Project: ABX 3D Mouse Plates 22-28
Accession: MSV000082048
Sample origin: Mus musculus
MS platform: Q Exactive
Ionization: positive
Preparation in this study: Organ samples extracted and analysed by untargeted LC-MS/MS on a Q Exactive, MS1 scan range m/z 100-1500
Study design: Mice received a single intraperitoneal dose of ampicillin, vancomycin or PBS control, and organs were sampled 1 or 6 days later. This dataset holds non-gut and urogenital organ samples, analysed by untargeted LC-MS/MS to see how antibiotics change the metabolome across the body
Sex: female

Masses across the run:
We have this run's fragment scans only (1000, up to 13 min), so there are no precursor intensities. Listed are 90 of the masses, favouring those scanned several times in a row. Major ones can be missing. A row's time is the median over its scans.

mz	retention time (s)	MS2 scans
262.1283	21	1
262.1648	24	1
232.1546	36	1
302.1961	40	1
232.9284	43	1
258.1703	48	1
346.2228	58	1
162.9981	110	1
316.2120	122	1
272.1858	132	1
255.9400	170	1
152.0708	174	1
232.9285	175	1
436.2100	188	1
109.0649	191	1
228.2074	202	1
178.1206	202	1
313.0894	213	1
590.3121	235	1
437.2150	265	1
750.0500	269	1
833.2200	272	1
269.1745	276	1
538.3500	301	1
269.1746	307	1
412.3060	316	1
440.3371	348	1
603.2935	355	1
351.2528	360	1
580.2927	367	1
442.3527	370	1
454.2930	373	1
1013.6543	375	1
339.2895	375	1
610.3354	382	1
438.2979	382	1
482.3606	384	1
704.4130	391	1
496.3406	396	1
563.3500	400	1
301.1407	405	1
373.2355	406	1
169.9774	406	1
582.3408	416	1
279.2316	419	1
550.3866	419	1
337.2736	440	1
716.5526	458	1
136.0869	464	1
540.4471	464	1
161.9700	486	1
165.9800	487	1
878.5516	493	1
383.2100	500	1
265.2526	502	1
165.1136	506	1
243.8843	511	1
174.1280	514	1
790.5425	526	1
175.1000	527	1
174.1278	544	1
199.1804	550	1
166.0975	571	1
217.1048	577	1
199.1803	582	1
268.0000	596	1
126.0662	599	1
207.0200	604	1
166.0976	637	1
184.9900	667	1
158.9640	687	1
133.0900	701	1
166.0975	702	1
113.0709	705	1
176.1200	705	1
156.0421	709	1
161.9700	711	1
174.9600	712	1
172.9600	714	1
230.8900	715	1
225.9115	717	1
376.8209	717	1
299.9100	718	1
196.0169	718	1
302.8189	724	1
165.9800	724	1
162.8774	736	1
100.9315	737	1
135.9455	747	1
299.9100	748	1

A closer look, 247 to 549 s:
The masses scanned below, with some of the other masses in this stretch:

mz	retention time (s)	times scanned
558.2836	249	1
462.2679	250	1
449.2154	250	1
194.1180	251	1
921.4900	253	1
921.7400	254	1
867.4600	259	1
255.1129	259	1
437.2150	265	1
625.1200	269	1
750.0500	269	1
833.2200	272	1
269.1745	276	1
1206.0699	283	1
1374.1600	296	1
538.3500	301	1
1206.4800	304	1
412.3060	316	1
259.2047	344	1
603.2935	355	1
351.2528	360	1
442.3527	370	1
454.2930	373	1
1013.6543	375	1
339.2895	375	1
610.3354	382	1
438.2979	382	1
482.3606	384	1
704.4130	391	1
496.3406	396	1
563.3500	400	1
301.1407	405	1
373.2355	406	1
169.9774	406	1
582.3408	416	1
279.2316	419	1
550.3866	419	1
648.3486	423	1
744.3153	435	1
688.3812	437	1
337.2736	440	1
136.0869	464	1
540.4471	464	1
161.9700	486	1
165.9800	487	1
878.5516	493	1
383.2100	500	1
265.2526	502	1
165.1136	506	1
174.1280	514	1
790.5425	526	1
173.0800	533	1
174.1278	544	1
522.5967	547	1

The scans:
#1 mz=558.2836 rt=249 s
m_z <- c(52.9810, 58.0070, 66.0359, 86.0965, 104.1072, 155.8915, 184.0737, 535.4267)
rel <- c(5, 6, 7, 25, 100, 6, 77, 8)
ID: Small ions: 104.1072 C5H14NO+, 86.0965 C5H12N+. Often a marker: 104.1072 (choline); isomers are possible. Candidate ion formulas, none certain: C27H45NO9P+ 0.38. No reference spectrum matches.

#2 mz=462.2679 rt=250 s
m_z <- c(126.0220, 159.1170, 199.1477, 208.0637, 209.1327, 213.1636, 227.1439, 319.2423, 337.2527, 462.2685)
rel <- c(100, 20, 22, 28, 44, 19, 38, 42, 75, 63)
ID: Fragments: 337.2527 C24H33O+, 209.1327 C16H17+, 126.0220 C2H8NO3S+. Tentative composition C26H40NO4S+.

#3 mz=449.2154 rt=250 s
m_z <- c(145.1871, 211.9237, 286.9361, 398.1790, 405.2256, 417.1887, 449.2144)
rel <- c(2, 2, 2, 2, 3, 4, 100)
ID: Neutral losses: CH4O to 417.1887, CO2 to 405.2256. Tentative composition C22H34NaO8+. A better scan would help confirm this.

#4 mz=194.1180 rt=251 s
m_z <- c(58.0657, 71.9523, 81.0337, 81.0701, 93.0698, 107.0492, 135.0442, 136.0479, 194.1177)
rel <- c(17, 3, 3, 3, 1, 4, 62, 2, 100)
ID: Neutral losses: C3H9N to 135.0442. Peaks explained: 135.0442 C8H7O2+, 107.0492 C7H7O+, 58.0657 C3H8N+. Tentatively (4-carboxyphenyl)methyl-trimethylazanium, C[N+](C)(C)Cc1ccc(C(=O)O)cc1 (C11H16NO2, [M]+).
Possible structures for C11H16NO2 [M]+ (probability):
0.57 (4-carboxyphenyl)methyl-trimethylazanium, C[N+](C)(C)Cc1ccc(C(=O)O)cc1
0.06 (3-carboxyphenyl)methyl-trimethylazanium, C[N+](C)(C)Cc1cccc(C(=O)O)c1
0.37 not listed

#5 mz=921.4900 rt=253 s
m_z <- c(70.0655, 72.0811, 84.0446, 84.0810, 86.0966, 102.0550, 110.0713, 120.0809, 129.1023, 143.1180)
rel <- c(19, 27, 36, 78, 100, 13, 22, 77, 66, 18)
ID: Small ions: 129.1023 C6H13N2O+, 120.0809 C8H10N+, 86.0966 C5H12N+, 84.0810 C5H10N+, 84.0446 C4H6NO+. Often a marker: 120.0809 (phenylalanine immonium), 86.0966 (leucine or isoleucine immonium), 84.0810 (lysine or pipecolate immonium); isomers are possible. Formula: undetermined. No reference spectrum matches.

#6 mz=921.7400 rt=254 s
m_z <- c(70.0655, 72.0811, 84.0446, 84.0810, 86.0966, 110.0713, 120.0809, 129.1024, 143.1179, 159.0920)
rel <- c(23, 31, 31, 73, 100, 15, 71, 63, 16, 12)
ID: Small ions: 129.1024 C6H13N2O+, 120.0809 C8H10N+, 86.0966 C5H12N+, 84.0810 C5H10N+, 72.0811 C4H10N+. Often a marker: 120.0809 (phenylalanine immonium), 86.0966 (leucine or isoleucine immonium), 84.0810 (lysine or pipecolate immonium); isomers are possible. Formula: undetermined. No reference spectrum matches.

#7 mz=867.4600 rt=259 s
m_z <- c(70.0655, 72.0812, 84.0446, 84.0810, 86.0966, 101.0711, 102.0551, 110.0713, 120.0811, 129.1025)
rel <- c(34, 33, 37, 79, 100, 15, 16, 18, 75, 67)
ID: Small ions: 129.1025 C6H13N2O+, 120.0811 C8H10N+, 86.0966 C5H12N+, 84.0810 C5H10N+, 84.0446 C4H6NO+. Often a marker: 120.0811 (phenylalanine immonium), 86.0966 (leucine or isoleucine immonium), 84.0810 (lysine or pipecolate immonium); isomers are possible. Formula: undetermined. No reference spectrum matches.

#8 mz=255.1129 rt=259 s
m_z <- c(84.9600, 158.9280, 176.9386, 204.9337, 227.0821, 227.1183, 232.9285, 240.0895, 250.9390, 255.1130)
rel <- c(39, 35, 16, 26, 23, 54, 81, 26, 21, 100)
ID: Neutral losses: CO to 227.1183, C2H4 to 227.0821. Ion formula C15H15N2O2+; adduct and structure open. A better scan would help confirm this. Much of the strong signal is not assigned to this ion.

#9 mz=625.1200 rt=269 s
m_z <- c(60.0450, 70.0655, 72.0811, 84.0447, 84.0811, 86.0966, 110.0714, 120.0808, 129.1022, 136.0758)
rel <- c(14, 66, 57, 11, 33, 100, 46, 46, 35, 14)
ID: Small ions: 120.0808 C8H10N+, 110.0714 C5H8N3+, 86.0966 C5H12N+, 72.0811 C4H10N+, 70.0655 C4H8N+. Often a marker: 120.0808 (phenylalanine immonium), 110.0714 (histidine immonium), 86.0966 (leucine or isoleucine immonium); isomers are possible. Formula: undetermined. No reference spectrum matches.

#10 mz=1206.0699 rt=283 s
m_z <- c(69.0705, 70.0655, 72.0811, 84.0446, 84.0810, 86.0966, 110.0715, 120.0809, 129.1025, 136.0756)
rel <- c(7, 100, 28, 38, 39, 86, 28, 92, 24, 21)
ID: Small ions: 120.0809 C8H10N+, 86.0966 C5H12N+, 84.0810 C5H10N+, 84.0446 C4H6NO+, 70.0655 C4H8N+. Often a marker: 120.0809 (phenylalanine immonium), 86.0966 (leucine or isoleucine immonium), 84.0810 (lysine or pipecolate immonium); isomers are possible. Formula: undetermined. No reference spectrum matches.

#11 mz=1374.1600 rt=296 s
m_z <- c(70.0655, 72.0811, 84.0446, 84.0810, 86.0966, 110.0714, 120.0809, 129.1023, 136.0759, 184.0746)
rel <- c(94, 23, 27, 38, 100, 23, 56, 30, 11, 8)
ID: Small ions: 129.1023 C6H13N2O+, 120.0809 C8H10N+, 86.0966 C5H12N+, 84.0810 C5H10N+, 70.0655 C4H8N+. Often a marker: 120.0809 (phenylalanine immonium), 84.0810 (lysine or pipecolate immonium), 70.0655 (proline immonium); isomers are possible. Formula: undetermined. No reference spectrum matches.

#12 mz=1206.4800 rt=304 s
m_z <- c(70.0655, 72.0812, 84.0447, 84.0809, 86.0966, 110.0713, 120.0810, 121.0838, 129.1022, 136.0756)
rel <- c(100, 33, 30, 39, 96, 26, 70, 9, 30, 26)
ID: Small ions: 120.0810 C8H10N+, 86.0966 C5H12N+, 84.0809 C5H10N+, 72.0812 C4H10N+, 70.0655 C4H8N+. Often a marker: 120.0810 (phenylalanine immonium), 84.0809 (lysine or pipecolate immonium), 70.0655 (proline immonium); isomers are possible. Formula: undetermined. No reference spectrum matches.

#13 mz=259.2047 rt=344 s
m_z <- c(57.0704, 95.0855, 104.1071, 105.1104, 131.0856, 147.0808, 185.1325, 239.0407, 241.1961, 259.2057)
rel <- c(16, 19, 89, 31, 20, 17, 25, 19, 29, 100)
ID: Tentative composition C18H27O+. A better scan would help confirm this.

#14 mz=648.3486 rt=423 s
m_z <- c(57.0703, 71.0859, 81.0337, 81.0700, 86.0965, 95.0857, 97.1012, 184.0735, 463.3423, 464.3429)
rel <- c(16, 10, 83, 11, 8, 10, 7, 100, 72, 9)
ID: Fragment formulas: 463.3423 C28H47O5+, 184.0735 C5H15NO4P+, 81.0700 C6H9+, 81.0337 C5H5O+, 71.0859 C5H11+, 57.0703 C4H9+. Tentatively the lipid PS 25:3;O (C31H54NO11P, [M+H]+).

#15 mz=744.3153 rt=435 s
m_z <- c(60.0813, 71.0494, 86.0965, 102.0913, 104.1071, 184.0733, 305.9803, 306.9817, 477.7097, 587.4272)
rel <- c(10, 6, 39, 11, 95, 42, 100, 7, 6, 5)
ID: Small ions: 104.1071 C5H14NO+, 102.0913 C5H12NO+, 86.0965 C5H12N+, 71.0494 C4H7O+, 60.0813 C3H10N+. Often a marker: 104.1071 (choline); isomers are possible. Formula: undetermined. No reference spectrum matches.

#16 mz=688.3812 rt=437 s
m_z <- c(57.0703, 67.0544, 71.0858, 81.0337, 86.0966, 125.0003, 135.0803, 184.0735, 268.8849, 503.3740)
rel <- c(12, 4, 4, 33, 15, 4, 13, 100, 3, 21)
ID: Small ions: 135.0803 C9H11O+, 86.0966 C5H12N+, 81.0337 C5H5O+, 57.0703 C4H9+. Candidate ion formulas, none certain: C36H54N3O10+ 0.09. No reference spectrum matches.

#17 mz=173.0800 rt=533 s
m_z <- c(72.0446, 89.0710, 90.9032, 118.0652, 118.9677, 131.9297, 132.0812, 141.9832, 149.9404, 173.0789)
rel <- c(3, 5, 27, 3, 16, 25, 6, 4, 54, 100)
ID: Tentative composition C7H10N4Na+. Another ion of the same compound would help confirm this.

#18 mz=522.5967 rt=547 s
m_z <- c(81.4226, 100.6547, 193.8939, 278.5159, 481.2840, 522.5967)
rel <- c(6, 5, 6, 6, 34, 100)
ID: Ion formula C36H76N+; adduct and structure open. A better scan would help confirm this.

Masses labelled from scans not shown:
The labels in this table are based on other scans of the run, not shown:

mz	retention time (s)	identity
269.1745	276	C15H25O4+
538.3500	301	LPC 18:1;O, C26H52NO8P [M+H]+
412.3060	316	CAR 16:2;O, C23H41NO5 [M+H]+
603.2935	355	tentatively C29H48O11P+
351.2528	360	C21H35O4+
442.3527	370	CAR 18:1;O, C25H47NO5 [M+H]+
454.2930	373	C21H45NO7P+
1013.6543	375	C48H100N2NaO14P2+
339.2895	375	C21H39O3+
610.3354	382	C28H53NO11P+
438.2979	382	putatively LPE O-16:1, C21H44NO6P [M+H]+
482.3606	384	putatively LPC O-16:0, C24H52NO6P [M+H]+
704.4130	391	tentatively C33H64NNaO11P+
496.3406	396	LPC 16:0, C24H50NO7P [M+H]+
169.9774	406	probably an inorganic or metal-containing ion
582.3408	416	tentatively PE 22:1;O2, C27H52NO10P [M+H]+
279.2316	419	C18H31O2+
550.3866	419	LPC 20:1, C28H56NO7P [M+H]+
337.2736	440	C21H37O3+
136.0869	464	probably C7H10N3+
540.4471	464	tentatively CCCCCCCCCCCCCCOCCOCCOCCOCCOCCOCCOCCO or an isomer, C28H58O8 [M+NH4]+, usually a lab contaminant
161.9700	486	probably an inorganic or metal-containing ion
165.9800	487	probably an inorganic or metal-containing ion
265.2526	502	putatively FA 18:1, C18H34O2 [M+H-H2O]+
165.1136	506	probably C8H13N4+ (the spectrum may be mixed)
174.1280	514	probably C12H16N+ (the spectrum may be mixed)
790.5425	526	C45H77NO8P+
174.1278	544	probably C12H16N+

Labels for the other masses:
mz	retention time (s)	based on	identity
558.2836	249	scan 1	no label
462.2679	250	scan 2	tentatively C26H40NO4S+
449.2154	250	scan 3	tentatively C22H34NaO8+
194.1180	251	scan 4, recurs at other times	tentatively (4-carboxyphenyl)methyl-trimethylazanium, C11H16NO2 [M]+, usually a lab contaminant (perhaps background, or a peak's tail)
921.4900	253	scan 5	no label
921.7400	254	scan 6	no label
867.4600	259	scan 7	no label
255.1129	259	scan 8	probably C15H15N2O2+ (the spectrum may be mixed)
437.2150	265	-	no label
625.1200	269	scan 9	no label
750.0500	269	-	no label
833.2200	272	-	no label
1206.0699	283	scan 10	no label
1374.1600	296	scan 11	no label
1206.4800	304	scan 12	no label
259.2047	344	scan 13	tentatively C18H27O+
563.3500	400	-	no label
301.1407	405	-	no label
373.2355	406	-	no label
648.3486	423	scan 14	tentatively PS 25:3;O, C31H54NO11P [M+H]+
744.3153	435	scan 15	no label
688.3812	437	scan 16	no label
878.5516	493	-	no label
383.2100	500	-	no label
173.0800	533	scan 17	tentatively C7H10N4Na+
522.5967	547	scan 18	probably C36H76N+